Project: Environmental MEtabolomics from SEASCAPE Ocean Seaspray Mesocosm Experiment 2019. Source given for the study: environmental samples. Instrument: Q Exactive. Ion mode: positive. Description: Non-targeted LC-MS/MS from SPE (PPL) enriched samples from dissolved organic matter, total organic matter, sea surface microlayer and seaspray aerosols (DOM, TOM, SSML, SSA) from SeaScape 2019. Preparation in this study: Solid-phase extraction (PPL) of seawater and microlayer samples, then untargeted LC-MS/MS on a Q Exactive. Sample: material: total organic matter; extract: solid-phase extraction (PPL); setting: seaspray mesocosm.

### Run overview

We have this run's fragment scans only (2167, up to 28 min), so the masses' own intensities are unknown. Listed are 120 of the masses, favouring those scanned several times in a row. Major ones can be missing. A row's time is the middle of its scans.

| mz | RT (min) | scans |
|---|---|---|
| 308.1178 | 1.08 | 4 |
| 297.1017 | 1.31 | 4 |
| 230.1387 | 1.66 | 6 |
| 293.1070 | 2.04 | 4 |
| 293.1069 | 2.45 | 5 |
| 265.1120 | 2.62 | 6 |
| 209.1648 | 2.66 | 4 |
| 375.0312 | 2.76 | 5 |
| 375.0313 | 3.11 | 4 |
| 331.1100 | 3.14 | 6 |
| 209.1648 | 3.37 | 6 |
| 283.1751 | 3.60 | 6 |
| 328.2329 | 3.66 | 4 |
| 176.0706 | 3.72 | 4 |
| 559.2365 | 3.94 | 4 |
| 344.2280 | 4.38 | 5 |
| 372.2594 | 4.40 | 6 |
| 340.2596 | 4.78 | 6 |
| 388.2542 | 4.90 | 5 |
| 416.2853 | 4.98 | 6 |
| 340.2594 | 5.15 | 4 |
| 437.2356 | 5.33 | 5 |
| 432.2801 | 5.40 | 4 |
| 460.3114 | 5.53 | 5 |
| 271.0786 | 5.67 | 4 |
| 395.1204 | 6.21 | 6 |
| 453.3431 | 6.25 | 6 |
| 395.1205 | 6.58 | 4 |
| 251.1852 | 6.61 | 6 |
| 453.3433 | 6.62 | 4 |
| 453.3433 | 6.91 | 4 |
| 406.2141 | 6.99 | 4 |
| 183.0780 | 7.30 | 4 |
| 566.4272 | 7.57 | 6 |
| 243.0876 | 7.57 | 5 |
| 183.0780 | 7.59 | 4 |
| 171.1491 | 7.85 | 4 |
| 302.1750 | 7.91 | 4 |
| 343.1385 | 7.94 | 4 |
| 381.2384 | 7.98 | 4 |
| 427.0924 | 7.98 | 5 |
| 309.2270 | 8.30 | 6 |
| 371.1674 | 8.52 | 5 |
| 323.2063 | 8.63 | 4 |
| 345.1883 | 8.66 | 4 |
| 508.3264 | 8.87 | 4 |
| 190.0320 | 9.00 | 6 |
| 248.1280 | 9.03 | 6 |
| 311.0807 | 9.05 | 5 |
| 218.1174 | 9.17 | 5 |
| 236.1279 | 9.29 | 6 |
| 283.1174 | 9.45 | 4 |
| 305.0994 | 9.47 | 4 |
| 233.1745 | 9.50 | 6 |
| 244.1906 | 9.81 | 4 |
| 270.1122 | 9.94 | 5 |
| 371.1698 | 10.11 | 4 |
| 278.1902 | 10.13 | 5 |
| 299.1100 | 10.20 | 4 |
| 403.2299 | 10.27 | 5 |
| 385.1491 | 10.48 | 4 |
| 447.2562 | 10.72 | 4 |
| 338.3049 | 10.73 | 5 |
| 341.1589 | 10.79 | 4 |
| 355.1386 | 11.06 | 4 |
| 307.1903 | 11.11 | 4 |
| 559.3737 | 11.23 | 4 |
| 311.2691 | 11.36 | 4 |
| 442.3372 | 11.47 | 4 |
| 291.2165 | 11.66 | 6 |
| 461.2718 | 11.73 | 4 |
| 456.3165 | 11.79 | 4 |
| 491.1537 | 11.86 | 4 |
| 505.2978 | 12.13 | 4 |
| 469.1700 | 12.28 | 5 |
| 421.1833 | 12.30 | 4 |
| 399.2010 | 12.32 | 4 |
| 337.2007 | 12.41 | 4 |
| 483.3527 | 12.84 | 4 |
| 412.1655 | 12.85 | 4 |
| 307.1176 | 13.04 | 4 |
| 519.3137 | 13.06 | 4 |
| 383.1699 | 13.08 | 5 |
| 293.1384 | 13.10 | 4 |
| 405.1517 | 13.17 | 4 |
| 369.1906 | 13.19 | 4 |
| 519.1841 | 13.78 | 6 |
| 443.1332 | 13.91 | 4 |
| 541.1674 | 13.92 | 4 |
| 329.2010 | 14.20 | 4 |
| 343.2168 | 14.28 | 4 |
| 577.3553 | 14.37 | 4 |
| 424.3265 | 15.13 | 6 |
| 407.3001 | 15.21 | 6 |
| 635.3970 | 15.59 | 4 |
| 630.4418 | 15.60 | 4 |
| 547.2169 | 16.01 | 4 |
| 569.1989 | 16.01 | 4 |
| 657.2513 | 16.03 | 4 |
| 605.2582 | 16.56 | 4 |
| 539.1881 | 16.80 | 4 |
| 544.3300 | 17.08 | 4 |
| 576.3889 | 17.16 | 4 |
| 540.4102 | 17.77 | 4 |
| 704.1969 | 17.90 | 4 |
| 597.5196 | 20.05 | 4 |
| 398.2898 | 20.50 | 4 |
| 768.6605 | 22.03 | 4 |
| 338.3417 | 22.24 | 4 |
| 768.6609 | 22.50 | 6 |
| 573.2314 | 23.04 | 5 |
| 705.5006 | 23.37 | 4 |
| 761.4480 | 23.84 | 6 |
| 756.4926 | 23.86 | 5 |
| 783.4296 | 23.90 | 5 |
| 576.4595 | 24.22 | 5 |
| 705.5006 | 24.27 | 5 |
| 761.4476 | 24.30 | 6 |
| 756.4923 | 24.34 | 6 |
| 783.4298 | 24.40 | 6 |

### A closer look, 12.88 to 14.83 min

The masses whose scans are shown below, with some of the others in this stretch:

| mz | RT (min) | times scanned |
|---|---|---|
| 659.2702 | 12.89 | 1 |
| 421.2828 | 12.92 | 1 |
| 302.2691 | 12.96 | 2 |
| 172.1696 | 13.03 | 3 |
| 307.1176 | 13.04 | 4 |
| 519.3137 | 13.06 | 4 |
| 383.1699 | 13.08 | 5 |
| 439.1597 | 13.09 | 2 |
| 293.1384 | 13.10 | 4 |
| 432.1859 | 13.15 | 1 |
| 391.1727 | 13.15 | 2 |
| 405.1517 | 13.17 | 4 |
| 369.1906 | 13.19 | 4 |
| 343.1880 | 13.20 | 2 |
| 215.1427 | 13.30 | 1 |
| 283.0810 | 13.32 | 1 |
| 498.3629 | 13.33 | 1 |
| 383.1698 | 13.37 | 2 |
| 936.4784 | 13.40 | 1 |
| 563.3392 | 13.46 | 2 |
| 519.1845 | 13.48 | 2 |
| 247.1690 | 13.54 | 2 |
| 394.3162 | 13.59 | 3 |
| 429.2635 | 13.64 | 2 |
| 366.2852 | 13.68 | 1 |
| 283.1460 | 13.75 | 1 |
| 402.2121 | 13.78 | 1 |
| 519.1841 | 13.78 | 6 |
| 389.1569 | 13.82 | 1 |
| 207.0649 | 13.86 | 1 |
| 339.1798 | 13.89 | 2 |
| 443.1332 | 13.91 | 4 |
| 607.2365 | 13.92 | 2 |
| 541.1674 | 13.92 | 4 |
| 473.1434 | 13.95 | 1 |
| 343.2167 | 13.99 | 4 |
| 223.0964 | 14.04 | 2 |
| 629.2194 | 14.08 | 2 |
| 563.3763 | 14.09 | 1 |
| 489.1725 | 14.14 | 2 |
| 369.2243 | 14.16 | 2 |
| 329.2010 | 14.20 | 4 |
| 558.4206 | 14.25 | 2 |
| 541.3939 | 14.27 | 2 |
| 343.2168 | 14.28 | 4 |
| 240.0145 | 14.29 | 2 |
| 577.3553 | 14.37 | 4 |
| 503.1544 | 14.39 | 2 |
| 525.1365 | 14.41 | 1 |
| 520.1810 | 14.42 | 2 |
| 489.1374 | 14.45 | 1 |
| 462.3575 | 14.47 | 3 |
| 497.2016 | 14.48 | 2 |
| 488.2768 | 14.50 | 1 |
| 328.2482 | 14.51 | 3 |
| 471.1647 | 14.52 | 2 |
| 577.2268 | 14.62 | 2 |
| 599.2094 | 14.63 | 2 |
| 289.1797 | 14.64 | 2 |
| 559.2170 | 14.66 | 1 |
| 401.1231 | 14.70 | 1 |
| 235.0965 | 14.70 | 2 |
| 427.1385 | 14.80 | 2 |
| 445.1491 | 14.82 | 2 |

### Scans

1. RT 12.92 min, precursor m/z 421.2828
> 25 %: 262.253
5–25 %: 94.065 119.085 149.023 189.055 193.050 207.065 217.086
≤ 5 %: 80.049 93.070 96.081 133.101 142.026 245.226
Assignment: C20H42N2O5P+; most likely C20H41N2O5P as [M+H]+. No structure assigned. Confidence 0.93. Class: Organic phosphoric acids and derivatives.
Peaks: 80.049 = C5H6N+; 94.065 = C6H8N+; 119.085 = C9H11+; 133.101 = C10H13+; 142.026 = C2H9NO4P+; 262.253 = C18H32N+
Possible structures for C20H41N2O5P [M+H]+ (probability): CCCCCCCCCC=CCCC=CC(O)C(N)COP(=O)(O)OCCN (in silico), p=16%; something else, p=84%

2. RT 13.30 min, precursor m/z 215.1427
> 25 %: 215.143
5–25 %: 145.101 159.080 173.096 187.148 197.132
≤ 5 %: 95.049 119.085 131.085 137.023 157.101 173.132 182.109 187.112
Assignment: Ion formula C15H19O+; adduct and structure open. Confidence 1.00. Class: Prenol lipids.
Peaks: 95.049 = C6H7O+; 119.085 = C9H11+ loss of C6H8O; 131.085 = C10H11+ loss of C5H8O; 145.101 = C11H13+ loss of C4H6O; 157.101 = C12H13+ loss of C3H6O; 159.080 = C11H11O+ loss of C4H8; 173.096 = C12H13O+ loss of C3H6; 173.132 = C13H17+ loss of C2H2O; 182.109 = C14H14+•; 187.112 = C13H15O+ loss of C2H4; 187.148 = C14H19+ loss of CO; 197.132 = C15H17+ loss of H2O; 215.143 = precursor

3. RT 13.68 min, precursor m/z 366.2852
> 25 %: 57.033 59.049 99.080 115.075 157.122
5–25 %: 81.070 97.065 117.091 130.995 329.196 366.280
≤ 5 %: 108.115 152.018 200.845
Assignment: C18H40NO6+; most likely C18H36O6 as [M+NH4]+. No structure assigned. Confidence 0.96.
Peaks: 57.033 = C3H5O+; 59.049 = C3H7O+; 81.070 = C6H9+; 97.065 = C6H9O+; 99.080 = C6H11O+; 115.075 = C6H11O2+; 117.091 = C6H13O2+; 157.122 = C9H17O2+
Possible structures for C18H36O6 [M+NH4]+ (probability): C=CCOCC(C)OCC(C)OCC(C)OCC(C)OCC(C)O, p=38%; C=CCOC(C)COC(C)COC(C)COC(C)COC(C)CO, p=17%; CC1COC(C)COC(C)COC(C)COC(C)COC(C)CO1, p=16%; something else, p=29%

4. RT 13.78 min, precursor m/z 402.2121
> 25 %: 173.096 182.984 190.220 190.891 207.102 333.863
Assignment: Tentative composition C19H32NO8+.

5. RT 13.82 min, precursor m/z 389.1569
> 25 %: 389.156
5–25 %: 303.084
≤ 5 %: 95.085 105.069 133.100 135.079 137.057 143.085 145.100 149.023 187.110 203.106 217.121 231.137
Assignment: C19H26NaO7+; most likely C19H26O7 as [M+Na]+. No structure assigned. Confidence 0.93.
Peaks: 95.085 = C7H11+; 105.069 = C8H9+; 135.079 = C9H11O+; 137.057 = C6H10NaO2+; 143.085 = C11H11+; 145.100 = C11H13+; 149.023 = C8H5O3+; 203.106 = C13H15O2+; 217.121 = C14H17O2+; 303.084 = C14H16NaO6+ loss of C5H10O; 389.156 = precursor
Possible structures for C19H26O7 [M+Na]+ (probability): Longilactone, CC1=CC(=O)C(O)C2(C)C1C(O)C1OC(=O)C3C(C)C(O)C(O)C2C13C, p=19%; COC(=O)C1(O)C(=O)C2(CC=C(C)C)CC(O)C(C)(C)OC2=C1C(C)=O, p=3%; COC(=O)C1(CC2OC2C(=O)C(C)C)CC2C(C)(C)OC(=O)C2(C)C1=O, p=3%; something else, p=75%

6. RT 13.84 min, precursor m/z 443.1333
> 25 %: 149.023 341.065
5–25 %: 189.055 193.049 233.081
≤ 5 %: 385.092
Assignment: Tentative composition C23H23O9+. Confidence 0.90.
Peaks: 149.023 = C8H5O3+; 189.055 = C11H9O3+; 193.049 = C10H9O4+; 233.081 = C13H13O4+; 341.065 = C18H13O7+; 385.092 = C20H17O8+ loss of C3H6O

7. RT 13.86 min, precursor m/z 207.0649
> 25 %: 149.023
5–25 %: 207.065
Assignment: Ion formula C11H11O4+; adduct and structure open. Confidence 0.99.
Peaks: 149.023 = C8H5O3+ loss of C3H6O; 207.065 = precursor

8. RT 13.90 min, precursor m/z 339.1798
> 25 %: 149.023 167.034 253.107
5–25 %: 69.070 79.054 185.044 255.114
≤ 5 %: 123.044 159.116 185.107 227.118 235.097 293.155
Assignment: C18H27O6+; most likely C18H26O6 as [M+H]+. No structure assigned. Confidence 0.99. Class: Benzene and substituted derivatives.
Peaks: 69.070 = C5H9+; 79.054 = C6H7+; 149.023 = C8H5O3+; 167.034 = C8H7O4+; 185.044 = C8H9O5+; 253.107 = C13H17O5+ loss of C5H10O
Possible structures for C18H26O6 [M+H]+ (probability): bis(3-hydroxy-2,2-dimethylpropyl) benzene-1,4-dicarboxylate, CC(C)(CO)COC(=O)c1ccc(C(=O)OCC(C)(C)CO)cc1, p=29%; bis(5-hydroxypentyl) benzene-1,4-dicarboxylate, O=C(OCCCCCO)c1ccc(C(=O)OCCCCCO)cc1, p=19%; something else, p=52%

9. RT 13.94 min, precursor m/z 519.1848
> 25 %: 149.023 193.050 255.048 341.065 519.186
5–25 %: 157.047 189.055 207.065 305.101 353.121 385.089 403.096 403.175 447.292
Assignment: Tentative composition C26H31O11+. Confidence 0.57.
Peaks: 149.023 = C8H5O3+; 189.055 = C11H9O3+; 193.050 = C10H9O4+; 207.065 = C11H11O4+; 305.101 = C16H17O6+; 341.065 = C18H13O7+; 403.175 = C22H27O7+; 519.186 = precursor

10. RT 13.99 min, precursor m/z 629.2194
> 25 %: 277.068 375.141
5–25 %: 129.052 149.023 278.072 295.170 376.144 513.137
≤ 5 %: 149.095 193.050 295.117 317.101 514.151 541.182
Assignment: C30H38NaO13+; most likely C30H38O13 as [M+Na]+. No structure assigned. Confidence 0.97.
Peaks: 129.052 = C4H10NaO3+; 149.023 = C8H5O3+; 193.050 = C10H9O4+; 277.068 = C12H14NaO6+; 375.141 = C18H24NaO7+; 513.137 = C24H26NaO11+

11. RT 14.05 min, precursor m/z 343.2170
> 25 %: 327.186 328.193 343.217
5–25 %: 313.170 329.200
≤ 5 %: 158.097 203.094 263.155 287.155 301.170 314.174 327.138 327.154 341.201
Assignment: Ion formula C24H27N2+; adduct and structure open. Confidence 0.99.
Peaks: 158.097 = C11H12N+; 263.155 = C18H19N2+ loss of C6H8; 287.155 = C20H19N2+ loss of C4H8; 313.170 = C22H21N2+ loss of C2H6; 327.186 = C23H23N2+ loss of CH4; 328.193 = C23H24N2+•; 329.200 = C23H25N2+ loss of CH2; 343.217 = precursor
Possible structures for C24H26N2 [M+H]+ (probability): CC1=CC(C)(C)Nc2ccc(Cc3ccc4nc(C)cc(C)c4c3)cc21, p=36%; something else, p=64%

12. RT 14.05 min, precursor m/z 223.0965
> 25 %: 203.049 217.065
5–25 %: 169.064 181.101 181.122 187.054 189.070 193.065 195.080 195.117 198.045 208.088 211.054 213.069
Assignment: Ion formula C12H15O4+; adduct and structure open. This scan alone may not settle the call.

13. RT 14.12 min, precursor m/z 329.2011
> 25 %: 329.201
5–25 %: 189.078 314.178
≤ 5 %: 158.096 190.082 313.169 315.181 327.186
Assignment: Tentative composition C23H25N2+. Confidence 0.87.
Peaks: 158.096 = C11H12N+; 313.169 = C22H21N2+ loss of CH4; 314.178 = C22H22N2+•; 329.201 = precursor

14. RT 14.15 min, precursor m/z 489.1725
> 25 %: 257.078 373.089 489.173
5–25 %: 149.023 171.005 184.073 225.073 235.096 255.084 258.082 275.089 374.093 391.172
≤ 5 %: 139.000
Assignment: C23H30NaO10+; most likely C23H30O10 as [M+Na]+. No structure assigned. Confidence 0.95.
Peaks: 139.000 = C4H4NaO4+; 149.023 = C8H5O3+; 225.073 = C9H14NaO5+; 235.096 = C13H15O4+; 255.084 = C10H16NaO6+; 257.078 = C13H14NaO4+; 275.089 = C13H16NaO5+; 373.089 = C17H18NaO8+; 391.172 = C19H28NaO7+ loss of C4H2O3; 489.173 = precursor

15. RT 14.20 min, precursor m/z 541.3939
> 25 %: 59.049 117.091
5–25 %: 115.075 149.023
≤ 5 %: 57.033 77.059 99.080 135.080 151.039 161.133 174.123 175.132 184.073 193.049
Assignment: Level 2: PPG (9) | C27H56O10 | [M+H]+ | CC(O)COC(C)COC(C)COC(C)COC(C)COC(C)COC(C)COC(C)COC(C)CO. Class: Organooxygen compounds.
Peaks: 57.033 = C3H5O+; 59.049 = C3H7O+; 99.080 = C6H11O+; 115.075 = C6H11O2+; 117.091 = C6H13O2+; 175.132 = C9H19O3+

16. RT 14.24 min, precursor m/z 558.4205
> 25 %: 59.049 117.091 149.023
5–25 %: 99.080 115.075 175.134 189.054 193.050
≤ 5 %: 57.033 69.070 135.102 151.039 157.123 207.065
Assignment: Appears at about the same time as scan 15, and the two masses fit one molecule, C27H56O10, as [M+H]+ there and [M+NH4]+ here. Likely PPG (9), CC(O)COC(C)COC(C)COC(C)COC(C)COC(C)COC(C)COC(C)COC(C)CO (C27H56O10, [M+NH4]+). Confidence 0.86. Class: Organooxygen compounds.
Peaks: 57.033 = C3H5O+; 59.049 = C3H7O+; 99.080 = C6H11O+; 115.075 = C6H11O2+; 117.091 = C6H13O2+; 149.023 = C8H5O3+; 175.134 = C9H19O3+; 189.054 = C11H9O3+; 193.050 = C10H9O4+
Possible structures for C27H56O10 [M+NH4]+ (probability): PPG (9), CC(O)COC(C)COC(C)COC(C)COC(C)COC(C)COC(C)COC(C)COC(C)CO, p=86%; something else, p=14%

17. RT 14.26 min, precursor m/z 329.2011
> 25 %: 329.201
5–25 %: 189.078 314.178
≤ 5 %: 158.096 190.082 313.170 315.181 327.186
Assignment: Tentative composition C23H25N2+. Confidence 0.87.
Peaks: 158.096 = C11H12N+; 313.170 = C22H21N2+ loss of CH4; 314.178 = C22H22N2+•; 329.201 = precursor

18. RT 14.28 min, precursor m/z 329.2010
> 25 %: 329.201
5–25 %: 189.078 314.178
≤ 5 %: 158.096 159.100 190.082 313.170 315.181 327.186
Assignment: Tentative composition C23H25N2+. Confidence 0.87.
Peaks: 158.096 = C11H12N+; 313.170 = C22H21N2+ loss of CH4; 314.178 = C22H22N2+•; 329.201 = precursor

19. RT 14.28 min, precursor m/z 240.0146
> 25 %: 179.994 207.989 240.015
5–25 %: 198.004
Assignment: Likely methyl 2-(1,3-benzothiazol-2-ylsulfanyl)acetate, COC(=O)CSc1nc2ccccc2s1 (C10H9NO2S2, [M+H]+). Confidence 0.80. Class: Benzothiazoles.
Peaks: 179.994 = C8H6NS2+ loss of C2H4O2; 198.004 = C8H8NOS2+ loss of C2H2O; 207.989 = C9H6NOS2+ loss of CH4O; 240.015 = precursor
Possible structures for C10H9NO2S2 [M+H]+ (probability): methyl 2-(1,3-benzothiazol-2-ylsulfanyl)acetate, COC(=O)CSc1nc2ccccc2s1, p=80%; something else, p=20%

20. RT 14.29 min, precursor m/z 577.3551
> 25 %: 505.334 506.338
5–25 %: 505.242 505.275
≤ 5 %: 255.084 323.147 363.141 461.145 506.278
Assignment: C27H54NaO11+; most likely C27H54O11 as [M+Na]+. No structure assigned. This scan alone may not settle the call. Confidence 0.91.
Peaks: 505.334 = C24H50NaO9+ loss of C3H4O2
Possible structures for C27H54O11 [M+Na]+ (probability): CC(O)COC(C)COC(C)COC(C)COC(C)COC(C)COC(C)COC(C)COCCC(=O)O, p=22%; CC(CO)OCC(C)OCC(C)OCC(C)OCC(C)OCC(C)OCC(C)OCC(C)OCCC(=O)O (in silico), p=4%; something else, p=74%

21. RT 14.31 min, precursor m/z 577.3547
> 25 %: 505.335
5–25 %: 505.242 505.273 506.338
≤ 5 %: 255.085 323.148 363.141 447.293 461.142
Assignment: C27H54NaO11+; most likely C27H54O11 as [M+Na]+. No structure assigned. This scan alone may not settle the call. Confidence 0.91.
Peaks: 505.335 = C24H50NaO9+ loss of C3H4O2
Possible structures for C27H54O11 [M+Na]+ (probability): CC(O)COC(C)COC(C)COC(C)COC(C)COC(C)COC(C)COC(C)COCCC(=O)O, p=22%; CC(CO)OCC(C)OCC(C)OCC(C)OCC(C)OCC(C)OCC(C)OCC(C)OCCC(=O)O (in silico), p=4%; something else, p=74%

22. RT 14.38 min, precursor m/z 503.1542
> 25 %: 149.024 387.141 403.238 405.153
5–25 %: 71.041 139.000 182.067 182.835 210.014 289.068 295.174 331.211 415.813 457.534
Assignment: Ion formula C25H27O11+; adduct and structure open. This scan alone may not settle the call.

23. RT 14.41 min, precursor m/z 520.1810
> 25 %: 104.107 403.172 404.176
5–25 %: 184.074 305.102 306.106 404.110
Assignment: Tentative composition C25H30NO11+. Another ion of the same compound would help confirm this.

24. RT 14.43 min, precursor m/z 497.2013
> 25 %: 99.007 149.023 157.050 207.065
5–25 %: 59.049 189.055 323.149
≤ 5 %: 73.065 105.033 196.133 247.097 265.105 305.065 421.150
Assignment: Ion formula C24H33O11+; adduct and structure open. Confidence 0.93.
Peaks: 59.049 = C3H7O+; 99.007 = C4H3O3+; 149.023 = C8H5O3+; 157.050 = C7H9O4+; 189.055 = C11H9O3+; 207.065 = C11H11O4+; 247.097 = C14H15O4+; 323.149 = C17H23O6+; 421.150 = C21H25O9+ loss of C3H8O2

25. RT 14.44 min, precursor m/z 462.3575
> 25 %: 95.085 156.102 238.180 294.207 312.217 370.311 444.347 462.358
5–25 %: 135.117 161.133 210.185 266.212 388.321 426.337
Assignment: Ion formula C28H48NO4+; adduct and structure open. Confidence 0.99.
Peaks: 95.085 = C7H11+; 135.117 = C10H15+; 156.102 = C8H14NO2+; 161.133 = C12H17+; 210.185 = C13H24NO+; 238.180 = C14H24NO2+; 266.212 = C16H28NO2+; 294.207 = C17H28NO3+; 312.217 = C17H30NO4+; 370.311 = C25H40NO+ loss of C3H8O3; 388.321 = C25H42NO2+ loss of C3H6O2; 426.337 = C28H44NO2+ loss of 2 H2O; 444.347 = C28H46NO3+ loss of H2O; 462.358 = precursor

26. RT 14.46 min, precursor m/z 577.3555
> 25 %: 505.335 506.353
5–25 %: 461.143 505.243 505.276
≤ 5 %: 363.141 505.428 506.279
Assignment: C27H54NaO11+; most likely C27H54O11 as [M+Na]+. No structure assigned. This scan alone may not settle the call. Confidence 0.81.
Possible structures for C27H54O11 [M+Na]+ (probability): CC(O)COC(C)COC(C)COC(C)COC(C)COC(C)COC(C)COC(C)COCCC(=O)O, p=23%; CCCCCCCCOCCOCCOCCOCCOCCOCCOCCOCCOCCC(=O)O, p=22%; something else, p=55%

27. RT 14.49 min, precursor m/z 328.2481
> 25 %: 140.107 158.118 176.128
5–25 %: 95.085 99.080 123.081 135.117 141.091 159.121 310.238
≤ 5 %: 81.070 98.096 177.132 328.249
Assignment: [M+H]+ of C18H33NO4; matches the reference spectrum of CC(C)CC1NC(=O)CCCCCCCC(C)OC(=O)CC1O.
Peaks: 123.081 = C8H11O+; 135.117 = C10H15+; 140.107 = C8H14NO+; 158.118 = C8H16NO2+; 176.128 = C8H18NO3+; 310.238 = C18H32NO3+ loss of H2O; 328.249 = precursor

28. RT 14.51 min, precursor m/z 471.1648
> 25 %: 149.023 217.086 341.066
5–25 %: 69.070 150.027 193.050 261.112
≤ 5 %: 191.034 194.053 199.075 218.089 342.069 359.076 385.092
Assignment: Tentative composition C25H27O9+. Another ion of the same compound would help confirm this. Confidence 0.80.
Peaks: 69.070 = C5H9+; 149.023 = C8H5O3+; 193.050 = C10H9O4+; 199.075 = C13H11O2+; 217.086 = C13H13O3+; 261.112 = C15H17O4+; 341.066 = C18H13O7+; 359.076 = C18H15O8+; 385.092 = C20H17O8+ loss of C5H10O

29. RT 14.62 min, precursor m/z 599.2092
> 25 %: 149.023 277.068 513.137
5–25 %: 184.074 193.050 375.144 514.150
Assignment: Tentative composition C29H36NaO12+. Confidence 0.53.
Peaks: 149.023 = C8H5O3+; 193.050 = C10H9O4+; 277.068 = C12H14NaO6+; 375.144 = C20H23O7+; 513.137 = C24H26NaO11+ loss of C5H10O

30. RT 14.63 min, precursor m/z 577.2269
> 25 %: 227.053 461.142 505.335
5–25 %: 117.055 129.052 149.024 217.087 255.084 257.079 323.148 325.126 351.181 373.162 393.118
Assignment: C27H38NaO12+; most likely C27H38O12 as [M+Na]+. No structure assigned. This scan alone may not settle the call. Confidence 0.77.
Peaks: 117.055 = C5H9O3+; 129.052 = C4H10NaO3+; 149.024 = C8H5O3+; 217.087 = C13H13O3+; 227.053 = C8H12NaO6+; 255.084 = C10H16NaO6+; 257.079 = C13H14NaO4+; 323.148 = C17H23O6+; 325.126 = C14H22NaO7+; 351.181 = C19H27O6+; 373.162 = C19H26NaO6+; 393.118 = C19H21O9+; 461.142 = C21H26NaO10+

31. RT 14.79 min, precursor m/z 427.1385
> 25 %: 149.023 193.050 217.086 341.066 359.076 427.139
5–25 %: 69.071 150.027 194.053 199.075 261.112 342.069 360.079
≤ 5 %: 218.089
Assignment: C23H23O8+; most likely C23H22O8 as [M+H]+. No structure assigned. Confidence 0.82.
Peaks: 69.071 = C5H9+; 149.023 = C8H5O3+; 193.050 = C10H9O4+; 199.075 = C13H11O2+; 217.086 = C13H13O3+; 261.112 = C15H17O4+; 341.066 = C18H13O7+ loss of C5H10O; 359.076 = C18H15O8+ loss of C5H8; 427.139 = precursor

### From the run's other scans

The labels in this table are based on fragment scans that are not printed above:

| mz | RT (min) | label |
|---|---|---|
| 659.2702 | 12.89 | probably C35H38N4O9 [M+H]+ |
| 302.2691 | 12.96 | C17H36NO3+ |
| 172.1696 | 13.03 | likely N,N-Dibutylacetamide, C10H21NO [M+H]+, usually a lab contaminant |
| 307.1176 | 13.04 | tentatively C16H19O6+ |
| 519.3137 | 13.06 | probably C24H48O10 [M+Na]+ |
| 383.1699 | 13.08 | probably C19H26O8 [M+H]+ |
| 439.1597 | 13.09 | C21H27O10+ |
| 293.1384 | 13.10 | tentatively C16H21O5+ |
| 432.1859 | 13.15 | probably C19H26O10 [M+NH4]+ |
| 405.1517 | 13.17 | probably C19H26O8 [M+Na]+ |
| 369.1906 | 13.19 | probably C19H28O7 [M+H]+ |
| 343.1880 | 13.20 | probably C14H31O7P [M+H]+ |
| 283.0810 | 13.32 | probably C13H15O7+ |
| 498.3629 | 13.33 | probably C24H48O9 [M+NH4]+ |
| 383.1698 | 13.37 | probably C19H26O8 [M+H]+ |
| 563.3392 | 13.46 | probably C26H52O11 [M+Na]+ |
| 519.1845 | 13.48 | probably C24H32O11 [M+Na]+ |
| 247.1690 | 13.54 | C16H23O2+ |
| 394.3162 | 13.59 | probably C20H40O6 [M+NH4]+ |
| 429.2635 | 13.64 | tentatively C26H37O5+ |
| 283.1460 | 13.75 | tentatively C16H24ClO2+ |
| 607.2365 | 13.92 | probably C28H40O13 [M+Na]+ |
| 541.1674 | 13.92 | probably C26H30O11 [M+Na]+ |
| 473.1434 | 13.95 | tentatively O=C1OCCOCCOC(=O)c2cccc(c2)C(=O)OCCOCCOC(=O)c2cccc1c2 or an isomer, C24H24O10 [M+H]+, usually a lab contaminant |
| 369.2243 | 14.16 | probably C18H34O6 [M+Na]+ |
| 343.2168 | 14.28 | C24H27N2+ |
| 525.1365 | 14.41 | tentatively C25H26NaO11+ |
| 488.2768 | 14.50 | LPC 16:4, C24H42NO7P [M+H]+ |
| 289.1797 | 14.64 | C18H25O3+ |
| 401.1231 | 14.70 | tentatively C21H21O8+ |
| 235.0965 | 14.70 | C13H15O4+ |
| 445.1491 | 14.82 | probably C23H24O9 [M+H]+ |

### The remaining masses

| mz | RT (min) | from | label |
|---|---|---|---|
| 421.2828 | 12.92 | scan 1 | probably C20H41N2O5P [M+H]+ |
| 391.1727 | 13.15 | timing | probably [M+Na]+ of the molecule that gives 369.1906 (C19H28O7) |
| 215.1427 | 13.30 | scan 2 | C15H19O+ |
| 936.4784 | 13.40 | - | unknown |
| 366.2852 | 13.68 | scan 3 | probably C18H36O6 [M+NH4]+ |
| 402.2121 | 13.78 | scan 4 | tentatively C19H32NO8+ |
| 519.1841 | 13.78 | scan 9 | tentatively C26H31O11+ |
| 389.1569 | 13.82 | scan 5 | probably C19H26O7 [M+Na]+ |
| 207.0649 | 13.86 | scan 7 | C11H11O4+ |
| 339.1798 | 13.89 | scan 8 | probably C18H26O6 [M+H]+ |
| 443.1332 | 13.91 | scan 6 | tentatively C23H23O9+ |
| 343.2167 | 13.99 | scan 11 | C24H27N2+ |
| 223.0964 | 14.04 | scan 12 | probably C12H15O4+ |
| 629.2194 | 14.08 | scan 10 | probably C30H38O13 [M+Na]+ |
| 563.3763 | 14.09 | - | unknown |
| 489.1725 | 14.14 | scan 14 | probably C23H30O10 [M+Na]+ |
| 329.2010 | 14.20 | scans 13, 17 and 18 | tentatively C23H25N2+ |
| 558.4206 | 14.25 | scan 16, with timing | probably [M+NH4]+ of the molecule that gives 541.3939 (putatively PPG (9)), usually a lab contaminant |
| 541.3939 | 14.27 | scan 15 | putatively PPG (9), C27H56O10 [M+H]+, usually a lab contaminant |
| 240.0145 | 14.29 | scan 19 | likely methyl 2-(1,3-benzothiazol-2-ylsulfanyl)acetate, C10H9NO2S2 [M+H]+, usually a lab contaminant |
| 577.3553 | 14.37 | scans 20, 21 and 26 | probably C27H54O11 [M+Na]+ |
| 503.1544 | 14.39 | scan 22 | probably C25H27O11+ |
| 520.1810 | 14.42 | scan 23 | tentatively C25H30NO11+ |
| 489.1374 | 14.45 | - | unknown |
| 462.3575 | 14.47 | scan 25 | C28H48NO4+ |
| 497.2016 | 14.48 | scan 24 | C24H33O11+ |
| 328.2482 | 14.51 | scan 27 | putatively CC(C)CC1NC(=O)CCCCCCCC(C)OC(=O)CC1O, C18H33NO4 [M+H]+ |
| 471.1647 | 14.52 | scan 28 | tentatively C25H27O9+ |
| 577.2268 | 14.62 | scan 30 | probably C27H38O12 [M+Na]+ |
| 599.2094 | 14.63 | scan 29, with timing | tentatively C29H36NaO12+, though it may just be [M+2Na-H]+ of the molecule that gives 577.2268 (C27H38O12) |
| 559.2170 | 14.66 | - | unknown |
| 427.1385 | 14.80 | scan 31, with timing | probably [M+H-H2O]+ of the molecule that gives 445.1491 (C23H24O9) |

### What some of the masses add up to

- At 13.19 min, 2 masses probably come from one molecule, C19H28O7: 369.1906 [M+H]+ and 391.1727 [M+Na]+.
- At 14.27 min, 2 masses probably come from one molecule, putatively PPG (9) (C27H56O10), usually a lab contaminant: 541.3939 [M+H]+ and 558.4206 [M+NH4]+.
- At 14.82 min, 2 masses probably come from one molecule, C23H24O9: 445.1491 [M+H]+ and 427.1385 [M+H-H2O]+.